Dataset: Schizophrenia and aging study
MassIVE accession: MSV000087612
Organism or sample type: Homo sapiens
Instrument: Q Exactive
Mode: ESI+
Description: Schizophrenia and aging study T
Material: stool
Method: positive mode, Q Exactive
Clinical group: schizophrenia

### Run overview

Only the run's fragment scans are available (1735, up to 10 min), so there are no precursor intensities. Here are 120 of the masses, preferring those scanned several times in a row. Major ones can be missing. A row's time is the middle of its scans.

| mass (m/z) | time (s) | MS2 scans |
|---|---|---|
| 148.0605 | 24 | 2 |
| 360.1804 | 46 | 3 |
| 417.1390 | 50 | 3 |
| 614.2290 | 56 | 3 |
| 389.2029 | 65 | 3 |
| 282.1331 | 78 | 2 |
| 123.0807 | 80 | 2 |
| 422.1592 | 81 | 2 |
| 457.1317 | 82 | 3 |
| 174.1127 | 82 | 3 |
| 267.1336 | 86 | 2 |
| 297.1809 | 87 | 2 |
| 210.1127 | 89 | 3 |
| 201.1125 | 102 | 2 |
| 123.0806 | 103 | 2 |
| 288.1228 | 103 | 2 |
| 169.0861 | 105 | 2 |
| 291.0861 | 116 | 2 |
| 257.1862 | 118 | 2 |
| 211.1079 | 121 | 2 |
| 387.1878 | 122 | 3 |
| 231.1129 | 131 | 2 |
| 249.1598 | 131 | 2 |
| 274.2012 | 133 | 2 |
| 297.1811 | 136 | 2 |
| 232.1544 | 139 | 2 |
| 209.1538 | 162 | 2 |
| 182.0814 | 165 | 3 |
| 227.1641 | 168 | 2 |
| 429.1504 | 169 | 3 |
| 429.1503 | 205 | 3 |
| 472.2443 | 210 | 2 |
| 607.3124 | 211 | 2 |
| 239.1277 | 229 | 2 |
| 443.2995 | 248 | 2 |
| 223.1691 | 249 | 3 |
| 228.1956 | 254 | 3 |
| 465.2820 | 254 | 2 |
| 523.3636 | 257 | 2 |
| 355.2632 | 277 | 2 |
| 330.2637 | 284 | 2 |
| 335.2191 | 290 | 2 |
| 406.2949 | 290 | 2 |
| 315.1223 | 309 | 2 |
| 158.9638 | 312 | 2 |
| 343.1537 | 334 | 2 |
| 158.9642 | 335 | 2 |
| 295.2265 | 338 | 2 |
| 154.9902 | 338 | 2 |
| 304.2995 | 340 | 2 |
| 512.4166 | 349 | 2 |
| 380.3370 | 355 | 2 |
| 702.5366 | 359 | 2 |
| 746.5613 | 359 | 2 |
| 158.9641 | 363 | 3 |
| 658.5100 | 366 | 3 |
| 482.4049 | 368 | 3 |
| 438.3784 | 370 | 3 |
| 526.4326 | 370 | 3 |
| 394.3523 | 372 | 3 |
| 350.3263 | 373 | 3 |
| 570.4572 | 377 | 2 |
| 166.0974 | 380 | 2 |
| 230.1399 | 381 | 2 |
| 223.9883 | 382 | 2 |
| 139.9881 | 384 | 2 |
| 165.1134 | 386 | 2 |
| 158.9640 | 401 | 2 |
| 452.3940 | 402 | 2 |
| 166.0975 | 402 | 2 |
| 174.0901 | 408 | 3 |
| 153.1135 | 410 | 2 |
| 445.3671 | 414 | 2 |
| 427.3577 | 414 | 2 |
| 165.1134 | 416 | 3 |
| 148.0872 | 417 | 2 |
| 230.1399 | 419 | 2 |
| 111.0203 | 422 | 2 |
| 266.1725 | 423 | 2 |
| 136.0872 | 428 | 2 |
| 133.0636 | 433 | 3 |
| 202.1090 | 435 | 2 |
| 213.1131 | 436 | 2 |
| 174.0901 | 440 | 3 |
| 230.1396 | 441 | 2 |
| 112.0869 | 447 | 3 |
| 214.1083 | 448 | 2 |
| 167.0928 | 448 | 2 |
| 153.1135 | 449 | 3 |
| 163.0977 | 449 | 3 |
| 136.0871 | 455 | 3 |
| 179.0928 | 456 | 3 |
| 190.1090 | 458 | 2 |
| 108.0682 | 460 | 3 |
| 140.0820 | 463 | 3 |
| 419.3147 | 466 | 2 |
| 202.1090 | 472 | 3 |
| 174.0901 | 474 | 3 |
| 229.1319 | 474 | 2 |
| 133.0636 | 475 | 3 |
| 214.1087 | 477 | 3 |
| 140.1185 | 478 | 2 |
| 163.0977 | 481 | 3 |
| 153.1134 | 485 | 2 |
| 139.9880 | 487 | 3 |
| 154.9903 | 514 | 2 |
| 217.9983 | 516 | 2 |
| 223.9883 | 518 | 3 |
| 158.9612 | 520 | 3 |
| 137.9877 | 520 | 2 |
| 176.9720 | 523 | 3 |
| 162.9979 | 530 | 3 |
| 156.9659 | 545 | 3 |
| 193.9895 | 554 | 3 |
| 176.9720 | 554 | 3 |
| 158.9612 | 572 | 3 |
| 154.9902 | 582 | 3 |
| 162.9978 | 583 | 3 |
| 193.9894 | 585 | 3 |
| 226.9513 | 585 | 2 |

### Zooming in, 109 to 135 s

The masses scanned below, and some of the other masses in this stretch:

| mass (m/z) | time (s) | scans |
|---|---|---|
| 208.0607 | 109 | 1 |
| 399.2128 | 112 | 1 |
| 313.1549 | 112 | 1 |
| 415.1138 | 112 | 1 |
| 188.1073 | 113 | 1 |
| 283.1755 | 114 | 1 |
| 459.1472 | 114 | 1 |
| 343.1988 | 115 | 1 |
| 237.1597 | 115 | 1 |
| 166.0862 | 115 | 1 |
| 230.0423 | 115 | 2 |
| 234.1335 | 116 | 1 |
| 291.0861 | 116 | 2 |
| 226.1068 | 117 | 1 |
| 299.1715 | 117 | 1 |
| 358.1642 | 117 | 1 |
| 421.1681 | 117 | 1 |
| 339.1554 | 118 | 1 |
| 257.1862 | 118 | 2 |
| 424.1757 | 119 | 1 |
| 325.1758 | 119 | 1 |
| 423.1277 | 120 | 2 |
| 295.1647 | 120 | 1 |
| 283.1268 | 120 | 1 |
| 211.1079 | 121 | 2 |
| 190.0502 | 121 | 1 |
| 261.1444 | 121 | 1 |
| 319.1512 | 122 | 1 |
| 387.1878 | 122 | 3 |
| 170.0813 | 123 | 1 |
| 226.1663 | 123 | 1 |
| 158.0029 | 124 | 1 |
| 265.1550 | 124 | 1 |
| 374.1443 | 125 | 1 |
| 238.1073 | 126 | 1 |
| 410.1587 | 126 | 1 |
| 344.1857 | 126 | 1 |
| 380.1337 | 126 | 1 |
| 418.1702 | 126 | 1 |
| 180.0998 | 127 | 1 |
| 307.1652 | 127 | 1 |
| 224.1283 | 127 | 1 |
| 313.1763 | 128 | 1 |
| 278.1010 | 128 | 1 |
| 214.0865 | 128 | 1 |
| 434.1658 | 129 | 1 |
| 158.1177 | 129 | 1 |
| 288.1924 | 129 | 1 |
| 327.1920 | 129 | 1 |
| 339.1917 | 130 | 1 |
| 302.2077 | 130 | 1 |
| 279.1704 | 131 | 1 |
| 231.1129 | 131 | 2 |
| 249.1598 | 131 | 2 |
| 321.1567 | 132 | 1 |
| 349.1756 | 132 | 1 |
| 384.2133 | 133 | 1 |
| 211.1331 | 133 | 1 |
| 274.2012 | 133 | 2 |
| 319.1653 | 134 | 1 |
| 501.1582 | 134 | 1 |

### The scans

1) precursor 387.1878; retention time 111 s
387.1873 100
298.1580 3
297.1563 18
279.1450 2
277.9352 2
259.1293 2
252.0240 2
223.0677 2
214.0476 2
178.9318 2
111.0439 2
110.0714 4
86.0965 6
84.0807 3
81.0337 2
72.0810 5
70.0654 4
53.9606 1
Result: Ion formula probably C16H27N4O7+. This scan alone may not settle the call. Confidence 0.80.
Assigned peaks: 70.0654: C4H8N+ | 72.0810: C4H10N+ | 81.0337: C5H5O+ | 84.0807: C5H10N+ | 86.0965: C5H12N+ | 110.0714: C5H8N3+ | 111.0439: C6H7O2+ | 214.0476: C9H10O6+• | 223.0677: C5H11N4O6+ loss of C11H16O | 259.1293: C11H19N2O5+ loss of C5H8N2O2 | 297.1563: C13H21N4O4+ loss of C3H6O3 | 387.1873: C16H27N4O7+ precursor

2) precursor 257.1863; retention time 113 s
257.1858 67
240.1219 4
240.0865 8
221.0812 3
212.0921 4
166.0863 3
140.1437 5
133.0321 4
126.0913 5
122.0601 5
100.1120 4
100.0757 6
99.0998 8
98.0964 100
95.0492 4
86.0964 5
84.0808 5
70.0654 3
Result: Likely formula C13H24N2O3 ([M+H]+, ion C13H25N2O3+). This scan alone may not settle the call. Confidence 0.71.
Assigned peaks: 84.0808: C5H10N+ loss of C8H15NO3 | 86.0964: C5H12N+ loss of C8H13NO3 | 95.0492: C6H7O+ loss of C7H18N2O2 | 98.0964: C6H12N+ loss of C7H13NO3 | 100.0757: C5H10NO+ loss of C8H15NO2 | 100.1120: C6H14N+ loss of C7H11NO3 | 122.0601: C7H8NO+ | 126.0913: C7H12NO+ loss of C6H13NO2 | 140.1437: C9H18N+ loss of C4H7NO3 | 257.1858: C13H25N2O3+ precursor

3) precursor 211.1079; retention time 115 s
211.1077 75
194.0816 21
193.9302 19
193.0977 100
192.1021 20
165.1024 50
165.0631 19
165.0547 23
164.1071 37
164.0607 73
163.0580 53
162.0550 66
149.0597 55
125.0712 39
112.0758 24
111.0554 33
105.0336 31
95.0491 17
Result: Ion formula probably C10H15N2O3+. Confidence 0.76.
Assigned peaks: 95.0491: C6H7O+ loss of C4H8N2O2 | 105.0336: C7H5O+ loss of C3H10N2O2 | 111.0554: C5H7N2O+ loss of C5H8O2 | 112.0758: C6H10NO+ loss of C4H5NO2 | 125.0712: C6H9N2O+ loss of C4H6O2 | 149.0597: C9H9O2+ loss of CH6N2O | 162.0550: C9H8NO2+ | 165.0547: C9H9O3+ loss of CH6N2 | 165.1024: C9H13N2O+ loss of CH2O2 | 193.0977: C10H13N2O2+ loss of H2O | 194.0816: C10H12NO3+ loss of NH3 | 211.1077: C10H15N2O3+ precursor

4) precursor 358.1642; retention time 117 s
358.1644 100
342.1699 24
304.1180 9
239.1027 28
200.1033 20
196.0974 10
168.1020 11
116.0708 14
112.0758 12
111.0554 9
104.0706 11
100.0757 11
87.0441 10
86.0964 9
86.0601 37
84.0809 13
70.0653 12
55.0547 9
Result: Small ions: 116.0708 C5H10NO2+, 112.0758 C6H10NO+, 111.0554 C5H7N2O+, 104.0706 C4H10NO2+, 100.0757 C5H10NO+, 87.0441 C4H7O2+, 86.0964 C5H12N+, 86.0601 C4H8NO+, 84.0809 C5H10N+, 70.0653 C4H8N+, 55.0547 C4H7+.

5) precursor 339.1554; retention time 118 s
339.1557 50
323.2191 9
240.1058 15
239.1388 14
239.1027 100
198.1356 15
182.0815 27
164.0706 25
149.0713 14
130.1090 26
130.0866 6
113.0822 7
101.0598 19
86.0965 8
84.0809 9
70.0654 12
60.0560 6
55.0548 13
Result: Mass differences fit C2H8NO4P to 198.1356. Small ions: 130.0866 C6H12NO2+, 113.0822 C4H9N4+, 101.0598 C5H9O2+, 86.0965 C5H12N+, 84.0809 C5H10N+, 70.0654 C4H8N+, 55.0548 C4H7+.

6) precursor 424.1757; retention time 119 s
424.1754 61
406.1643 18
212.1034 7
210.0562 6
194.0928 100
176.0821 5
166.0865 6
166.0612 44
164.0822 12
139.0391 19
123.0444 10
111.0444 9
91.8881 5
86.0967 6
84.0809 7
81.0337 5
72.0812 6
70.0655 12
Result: Mass differences fit H2O to 406.1643. Small ions: 139.0391 C7H7O3+, 123.0444 C7H7O2+, 111.0444 C6H7O2+, 86.0967 C5H12N+, 84.0809 C5H10N+, 81.0337 C5H5O+, 72.0812 C4H10N+, 70.0655 C4H8N+.

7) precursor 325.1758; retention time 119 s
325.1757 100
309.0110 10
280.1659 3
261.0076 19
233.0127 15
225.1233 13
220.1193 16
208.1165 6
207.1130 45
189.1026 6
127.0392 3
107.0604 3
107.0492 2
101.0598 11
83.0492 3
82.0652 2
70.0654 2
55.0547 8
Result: Ion formula probably C16H25N2O5+. This ion alone may not settle the call. Confidence 0.51.
Assigned peaks: 55.0547: C4H7+ | 70.0654: C4H8N+ | 82.0652: C5H8N+ | 83.0492: C5H7O+ | 101.0598: C5H9O2+ | 107.0492: C7H7O+ | 107.0604: C6H7N2+ | 127.0392: C6H7O3+ loss of C10H18N2O2 | 189.1026: C11H13N2O+ loss of C5H12O4 | 207.1130: C11H15N2O2+ loss of C5H10O3 | 225.1233: C11H17N2O3+ loss of C5H8O2 | 325.1757: C16H25N2O5+ precursor

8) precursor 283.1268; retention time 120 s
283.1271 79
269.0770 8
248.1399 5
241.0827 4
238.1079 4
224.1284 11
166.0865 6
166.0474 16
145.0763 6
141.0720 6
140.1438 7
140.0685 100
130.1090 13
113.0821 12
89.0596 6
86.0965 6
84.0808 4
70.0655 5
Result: Ion formula probably C11H20N2NaO5+. Confidence 0.63. Likely class: Carboxylic acids and derivatives.
Assigned peaks: 70.0655: C4H8N+ | 84.0808: C5H10N+ loss of C6H10NNaO5 | 86.0965: C5H12N+ loss of C6H8NNaO5 | 89.0596: C4H9O2+ loss of C7H11N2NaO3 | 140.0685: C5H11NNaO2+ loss of C6H9NO3 | 140.1438: C9H18N+ loss of C2H2NNaO5 | 145.0763: C9H9N2+ | 166.0474: C6H9NNaO3+ loss of C5H11NO2 | 166.0865: C9H12NO2+ | 283.1271: C11H20N2NaO5+ precursor

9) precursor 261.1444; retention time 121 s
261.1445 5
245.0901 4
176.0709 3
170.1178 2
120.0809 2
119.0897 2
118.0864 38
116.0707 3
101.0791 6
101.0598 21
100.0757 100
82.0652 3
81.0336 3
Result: Likely formula C11H20N2O5 ([M+H]+, ion C11H21N2O5+). Confidence 0.97. Likely class: Carboxylic acids and derivatives.
Assigned peaks: 100.0757: C5H10NO+ loss of C6H11NO4 | 101.0598: C5H9O2+ loss of C6H12N2O3 | 118.0864: C5H12NO2+ loss of C6H9NO3 | 261.1445: C11H21N2O5+ precursor
Ranked candidates for C11H20N2O5 [M+H]+: 2-(5-aminopentanoylamino)hexanedioic acid, NCCCCC(=O)NC(CCCC(=O)O)C(=O)O 0.16 | none of these 0.84

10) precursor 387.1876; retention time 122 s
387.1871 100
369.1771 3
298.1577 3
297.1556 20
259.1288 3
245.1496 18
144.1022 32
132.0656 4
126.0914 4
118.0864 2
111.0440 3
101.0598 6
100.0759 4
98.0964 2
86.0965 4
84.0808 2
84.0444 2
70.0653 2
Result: Ion formula probably C16H27N4O7+. Confidence 0.60.
Assigned peaks: 70.0653: C4H8N+ | 84.0444: C4H6NO+ | 84.0808: C5H10N+ | 86.0965: C5H12N+ | 98.0964: C6H12N+ | 100.0759: C5H10NO+ | 101.0598: C5H9O2+ | 111.0440: C6H7O2+ | 118.0864: C5H12NO2+ | 126.0914: C7H12NO+ | 132.0656: C5H10NO3+ | 144.1022: C7H14NO2+ | 245.1496: C11H21N2O4+ loss of C5H6N2O3 | 259.1288: C11H19N2O5+ loss of C5H8N2O2 | 297.1556: C13H21N4O4+ loss of C3H6O3 | 369.1771: C16H25N4O6+ loss of H2O | 387.1871: C16H27N4O7+ precursor

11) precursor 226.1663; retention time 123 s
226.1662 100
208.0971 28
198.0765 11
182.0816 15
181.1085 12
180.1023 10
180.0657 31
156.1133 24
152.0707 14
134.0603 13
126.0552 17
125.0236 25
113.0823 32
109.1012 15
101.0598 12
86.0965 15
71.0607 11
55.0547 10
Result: Mass differences fit C2H7N to 181.1085. Small ions: 156.1133 C7H14N3O+, 113.0823 C4H9N4+, 71.0607 C3H7N2+.

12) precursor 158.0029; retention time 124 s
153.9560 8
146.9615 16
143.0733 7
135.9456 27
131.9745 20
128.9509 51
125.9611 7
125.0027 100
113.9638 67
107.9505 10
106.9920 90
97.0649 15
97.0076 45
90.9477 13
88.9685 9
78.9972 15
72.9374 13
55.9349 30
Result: Probably not a sample metabolite as such: iron adduct ion, FeC5H10O2+. This scan alone may not settle the call. Confidence 0.95.

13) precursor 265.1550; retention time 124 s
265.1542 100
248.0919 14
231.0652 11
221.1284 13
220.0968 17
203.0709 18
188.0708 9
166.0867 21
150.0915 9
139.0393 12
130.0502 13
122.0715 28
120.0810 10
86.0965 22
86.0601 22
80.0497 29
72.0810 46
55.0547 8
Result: Likely formula C14H20N2O3 ([M+H]+, ion C14H21N2O3+). Confidence 0.73.
Assigned peaks: 55.0547: C4H7+ | 72.0810: C4H10N+ loss of C10H11NO3 | 80.0497: C5H6N+ loss of C9H15NO3 | 86.0601: C4H8NO+ loss of C10H13NO2 | 86.0965: C5H12N+ loss of C9H9NO3 | 120.0810: C8H10N+ loss of C6H11NO3 | 130.0502: C5H8NO3+ loss of C9H13N | 139.0393: C7H7O3+ loss of C7H14N2 | 150.0915: C9H12NO+ loss of C5H9NO2 | 166.0867: C9H12NO2+ loss of C5H9NO | 188.0708: C11H10NO2+ | 220.0968: C12H14NO3+ loss of C2H7N | 221.1284: C12H17N2O2+ loss of C2H4O | 265.1542: C14H21N2O3+ precursor
Ranked candidates for C14H20N2O3 [M+H]+: Valylphenylalanine, CC(C)C(N)C(=O)NC(Cc1ccccc1)C(=O)O 0.43 | none of these 0.57

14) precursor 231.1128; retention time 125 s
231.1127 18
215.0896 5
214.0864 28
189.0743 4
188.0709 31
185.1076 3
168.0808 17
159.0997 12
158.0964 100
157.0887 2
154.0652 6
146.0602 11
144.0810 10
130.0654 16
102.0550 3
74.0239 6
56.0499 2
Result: C13H14N2O2, seen as [M+H]+. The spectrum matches Tetrahydroharman-3-carboxylic acid, c12c([nH]c3ccccc13)C(C)NC(C(=O)O)C2 (MSI level 2). Compound class: Alkaloids and derivatives > Harmala alkaloids.
Assigned peaks: 56.0499: C3H6N+ loss of C10H9NO2 | 74.0239: C2H4NO2+ loss of C11H11N | 102.0550: C4H8NO2+ loss of C9H7N | 130.0654: C9H8N+ indolylmethyl (quinolinium) | 144.0810: C10H10N+ loss of C3H5NO2 | 146.0602: C9H8NO+ loss of C4H7NO | 154.0652: C11H8N+ loss of C2H7NO2 | 158.0964: C11H12N+ loss of C2H3NO2 | 168.0808: C12H10N+ loss of CH5NO2 | 185.1076: C12H13N2+ loss of CH2O2 | 188.0709: C11H10NO2+ loss of C2H5N | 214.0864: C13H12NO2+ loss of NH3 | 231.1127: C13H15N2O2+ precursor

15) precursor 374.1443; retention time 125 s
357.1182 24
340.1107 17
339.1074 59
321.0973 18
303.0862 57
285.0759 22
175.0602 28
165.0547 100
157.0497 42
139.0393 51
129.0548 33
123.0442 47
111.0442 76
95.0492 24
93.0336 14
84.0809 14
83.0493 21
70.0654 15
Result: The ion is C16H24NO9+. Confidence 1.00. Likely class: Organooxygen compounds.
Assigned peaks: 83.0493: C5H7O+ | 93.0336: C6H5O+ | 95.0492: C6H7O+ | 111.0442: C6H7O2+ | 123.0442: C7H7O2+ | 129.0548: C6H9O3+ | 139.0393: C7H7O3+ | 157.0497: C7H9O4+ | 165.0547: C9H9O3+ | 175.0602: C7H11O5+ loss of C9H13NO4 | 285.0759: C16H13O5+ | 303.0862: C16H15O6+ | 321.0973: C16H17O7+ loss of 2 H2O + NH3 | 339.1074: C16H19O8+ loss of H2O + NH3 | 357.1182: C16H21O9+ loss of NH3

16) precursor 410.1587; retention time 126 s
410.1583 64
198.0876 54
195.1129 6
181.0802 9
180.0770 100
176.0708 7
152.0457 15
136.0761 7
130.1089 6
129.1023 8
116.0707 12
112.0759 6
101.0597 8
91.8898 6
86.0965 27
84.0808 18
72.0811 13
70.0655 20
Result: Small ions: 152.0457 C6H6N3O2+, 136.0761 C8H10NO+, 129.1023 C6H13N2O+, 116.0707 C5H10NO2+, 112.0759 C6H10NO+, 101.0597 C5H9O2+, 86.0965 C5H12N+, 84.0808 C5H10N+, 72.0811 C4H10N+, 70.0655 C4H8N+. Candidate ion formulas, none certain: C15H28N3O8S+, score 0.10.

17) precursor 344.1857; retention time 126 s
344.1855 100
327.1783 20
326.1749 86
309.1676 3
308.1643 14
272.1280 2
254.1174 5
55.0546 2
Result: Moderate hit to 6beta-Naltrexol, Oc1ccc2c3c1OC1C(O)CCC4(O)C(C2)N(CC2CC2)CCC314; C20H25NO4 as [M+H]+. The formula is firmer than the structure.
Assigned peaks: 55.0546: C4H7+ | 254.1174: C16H16NO2+ loss of C4H10O2 | 272.1280: C16H18NO3+ loss of C4H8O | 308.1643: C20H22NO2+ loss of 2 H2O | 326.1749: C20H24NO3+ loss of H2O | 344.1855: C20H26NO4+ precursor

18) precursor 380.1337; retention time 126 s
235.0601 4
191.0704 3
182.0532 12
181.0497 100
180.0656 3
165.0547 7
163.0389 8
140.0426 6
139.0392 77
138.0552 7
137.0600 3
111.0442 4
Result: Likely formula C18H18O8 ([M+NH4]+, ion C18H22NO8+). Confidence 0.99.
Assigned peaks: 139.0392: C7H7O3+ | 163.0389: C9H7O3+ | 165.0547: C9H9O3+ | 181.0497: C9H9O4+ loss of C9H13NO4 | 235.0601: C12H11O5+ loss of C6H11NO3

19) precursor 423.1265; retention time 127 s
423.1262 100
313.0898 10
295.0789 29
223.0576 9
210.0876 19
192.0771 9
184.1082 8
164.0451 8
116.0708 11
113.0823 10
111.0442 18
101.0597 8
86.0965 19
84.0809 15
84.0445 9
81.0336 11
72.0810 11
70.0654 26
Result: Small ions: 116.0708 C5H10NO2+, 113.0823 C4H9N4+, 111.0442 C6H7O2+, 101.0597 C5H9O2+, 86.0965 C5H12N+, 84.0809 C5H10N+, 84.0445 C4H6NO+, 81.0336 C5H5O+, 72.0810 C4H10N+, 70.0654 C4H8N+. Candidate ion formulas, none certain: C16H19N6O8+, score 0.12.

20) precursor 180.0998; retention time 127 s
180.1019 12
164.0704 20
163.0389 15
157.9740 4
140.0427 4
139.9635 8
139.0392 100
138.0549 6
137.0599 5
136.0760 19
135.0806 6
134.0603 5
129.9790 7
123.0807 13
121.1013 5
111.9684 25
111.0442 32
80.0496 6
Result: The ion is C8H15NNaO2+. This ion alone may not settle the call. Much of the strong signal is not assigned to this ion.

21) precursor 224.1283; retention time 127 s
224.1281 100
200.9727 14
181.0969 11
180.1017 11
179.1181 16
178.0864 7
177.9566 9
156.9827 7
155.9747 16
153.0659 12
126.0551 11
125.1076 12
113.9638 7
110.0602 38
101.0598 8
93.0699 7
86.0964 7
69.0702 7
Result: Ion formula probably C12H18NO3+. Confidence 0.86.
Assigned peaks: 69.0702: C5H9+ loss of C7H9NO3 | 86.0964: C5H12N+ loss of C7H6O3 | 93.0699: C7H9+ loss of C5H9NO3 | 101.0598: C5H9O2+ loss of C7H9NO | 110.0602: C6H8NO+ loss of C6H10O2 | 126.0551: C6H8NO2+ loss of C6H10O | 178.0864: C10H12NO2+ loss of C2H6O | 180.1017: C10H14NO2+ loss of C2H4O | 224.1281: C12H18NO3+ precursor

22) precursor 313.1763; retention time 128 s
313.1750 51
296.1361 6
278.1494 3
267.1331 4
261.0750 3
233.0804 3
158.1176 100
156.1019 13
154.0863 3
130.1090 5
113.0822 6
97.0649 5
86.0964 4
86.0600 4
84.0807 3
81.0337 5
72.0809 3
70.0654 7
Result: Ion formula probably C15H25N2O5+. This ion alone may not settle the call. Confidence 0.58.
Assigned peaks: 70.0654: C4H8N+ | 81.0337: C5H5O+ | 86.0600: C4H8NO+ | 97.0649: C6H9O+ | 156.1019: C8H14NO2+ loss of C7H11NO3 | 158.1176: C8H16NO2+ loss of C7H9NO3 | 313.1750: C15H25N2O5+ precursor

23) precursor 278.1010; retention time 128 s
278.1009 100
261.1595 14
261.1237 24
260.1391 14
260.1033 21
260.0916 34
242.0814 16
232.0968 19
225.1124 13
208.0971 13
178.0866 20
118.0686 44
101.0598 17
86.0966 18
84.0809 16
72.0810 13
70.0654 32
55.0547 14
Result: Ion formula probably C12H17NNaO5+. This ion alone may not settle the call.

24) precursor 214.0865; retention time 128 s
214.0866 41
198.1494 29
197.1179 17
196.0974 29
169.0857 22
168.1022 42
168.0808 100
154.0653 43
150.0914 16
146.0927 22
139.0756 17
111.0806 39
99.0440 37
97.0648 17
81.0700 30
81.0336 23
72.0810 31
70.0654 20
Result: Elutes with scan 14, and together they fit one molecule, C13H14N2O2, as [M+H]+ there and [M+H-NH3]+ here. The ion is then C13H12NO2+.

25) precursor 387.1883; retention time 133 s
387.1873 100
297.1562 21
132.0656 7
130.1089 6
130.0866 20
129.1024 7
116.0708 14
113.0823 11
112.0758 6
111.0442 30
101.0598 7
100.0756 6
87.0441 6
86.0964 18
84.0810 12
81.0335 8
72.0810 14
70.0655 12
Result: Ion formula probably C16H27N4O7+. This scan alone may not settle the call. Confidence 0.64.
Assigned peaks: 70.0655: C4H8N+ | 72.0810: C4H10N+ | 81.0335: C5H5O+ | 84.0810: C5H10N+ | 86.0964: C5H12N+ | 87.0441: C4H7O2+ | 100.0756: C5H10NO+ | 101.0598: C5H9O2+ | 111.0442: C6H7O2+ | 112.0758: C6H10NO+ | 113.0823: C4H9N4+ | 116.0708: C5H10NO2+ | 129.1024: C6H13N2O+ | 130.0866: C6H12NO2+ | 132.0656: C5H10NO3+ | 297.1562: C13H21N4O4+ loss of C3H6O3 | 387.1873: C16H27N4O7+ precursor

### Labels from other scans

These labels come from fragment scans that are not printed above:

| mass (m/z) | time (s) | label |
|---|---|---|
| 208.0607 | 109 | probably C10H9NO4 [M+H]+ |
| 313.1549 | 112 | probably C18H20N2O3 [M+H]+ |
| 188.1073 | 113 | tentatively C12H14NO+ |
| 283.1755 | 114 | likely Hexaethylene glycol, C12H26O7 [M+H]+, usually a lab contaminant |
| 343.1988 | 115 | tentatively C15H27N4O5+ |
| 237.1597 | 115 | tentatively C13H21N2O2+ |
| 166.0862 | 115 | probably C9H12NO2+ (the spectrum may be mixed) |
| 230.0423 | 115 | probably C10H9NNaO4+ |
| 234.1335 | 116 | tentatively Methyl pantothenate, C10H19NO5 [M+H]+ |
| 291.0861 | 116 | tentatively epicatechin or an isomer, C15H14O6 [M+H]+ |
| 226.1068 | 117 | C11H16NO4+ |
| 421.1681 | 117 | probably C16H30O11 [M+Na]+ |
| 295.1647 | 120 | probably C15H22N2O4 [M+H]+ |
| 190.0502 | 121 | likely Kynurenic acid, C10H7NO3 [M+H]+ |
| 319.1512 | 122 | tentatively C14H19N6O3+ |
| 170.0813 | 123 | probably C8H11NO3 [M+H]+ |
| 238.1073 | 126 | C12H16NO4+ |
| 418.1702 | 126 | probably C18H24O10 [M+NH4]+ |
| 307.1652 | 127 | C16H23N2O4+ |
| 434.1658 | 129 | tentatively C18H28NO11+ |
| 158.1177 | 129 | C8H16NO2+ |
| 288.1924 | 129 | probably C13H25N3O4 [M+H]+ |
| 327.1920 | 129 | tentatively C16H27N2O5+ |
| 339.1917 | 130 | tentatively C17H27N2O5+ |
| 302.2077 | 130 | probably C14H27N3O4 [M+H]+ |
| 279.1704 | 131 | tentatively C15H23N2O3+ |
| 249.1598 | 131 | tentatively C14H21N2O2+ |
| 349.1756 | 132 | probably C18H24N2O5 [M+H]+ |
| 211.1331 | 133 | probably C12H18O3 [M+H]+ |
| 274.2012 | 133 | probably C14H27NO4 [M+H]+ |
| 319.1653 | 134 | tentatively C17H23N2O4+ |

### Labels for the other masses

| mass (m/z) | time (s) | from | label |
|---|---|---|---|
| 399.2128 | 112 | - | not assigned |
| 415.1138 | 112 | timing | probably [2M+H]+ of the molecule that gives 208.0607 (C10H9NO4) |
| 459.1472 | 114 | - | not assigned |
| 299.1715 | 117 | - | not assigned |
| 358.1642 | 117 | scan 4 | not assigned |
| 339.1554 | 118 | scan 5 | not assigned |
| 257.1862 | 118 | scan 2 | probably C13H24N2O3 [M+H]+ |
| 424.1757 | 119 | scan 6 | not assigned |
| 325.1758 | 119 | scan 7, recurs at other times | tentatively C16H25N2O5+ (perhaps background, or a peak's tail) |
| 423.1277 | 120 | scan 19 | not assigned |
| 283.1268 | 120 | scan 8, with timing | probably [M+Na]+ of the molecule that gives 261.1444 (C11H20N2O5) |
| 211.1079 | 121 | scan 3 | tentatively C10H15N2O3+ |
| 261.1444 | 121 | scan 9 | probably C11H20N2O5 [M+H]+ |
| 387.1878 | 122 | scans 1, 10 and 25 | tentatively C16H27N4O7+ |
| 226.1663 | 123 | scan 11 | not assigned |
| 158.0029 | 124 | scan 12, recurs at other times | probably an iron adduct ion (perhaps background, or a peak's tail) |
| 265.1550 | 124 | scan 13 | probably C14H20N2O3 [M+H]+ |
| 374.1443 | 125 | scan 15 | C16H24NO9+ |
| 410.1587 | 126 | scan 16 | not assigned |
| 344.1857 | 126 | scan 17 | tentatively 6beta-Naltrexol or an isomer, C20H25NO4 [M+H]+ |
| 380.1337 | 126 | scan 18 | probably C18H18O8 [M+NH4]+ |
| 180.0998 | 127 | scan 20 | probably C8H15NNaO2+ (the spectrum may be mixed) |
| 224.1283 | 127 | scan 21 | tentatively C12H18NO3+ |
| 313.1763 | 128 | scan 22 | tentatively C15H25N2O5+ |
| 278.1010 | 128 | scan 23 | tentatively C12H17NNaO5+ |
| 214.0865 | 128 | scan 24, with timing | probably [M+H-NH3]+ of the molecule that gives 231.1129 (putatively Tetrahydroharman-3-carboxylic acid) |
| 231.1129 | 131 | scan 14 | putatively Tetrahydroharman-3-carboxylic acid, C13H14N2O2 [M+H]+ |
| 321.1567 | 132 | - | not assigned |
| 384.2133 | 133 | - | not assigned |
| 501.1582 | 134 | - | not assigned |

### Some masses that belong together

- At 109 s, 2 masses probably come from one molecule, C10H9NO4: 208.0607 [M+H]+ and 415.1138 [2M+H]+.
- At 121 s, 2 masses probably come from one molecule, C11H20N2O5: 261.1444 [M+H]+ and 283.1268 [M+Na]+.
- At 131 s, 2 masses probably come from one molecule, putatively Tetrahydroharman-3-carboxylic acid (C13H14N2O2): 231.1129 [M+H]+ and 214.0865 [M+H-NH3]+.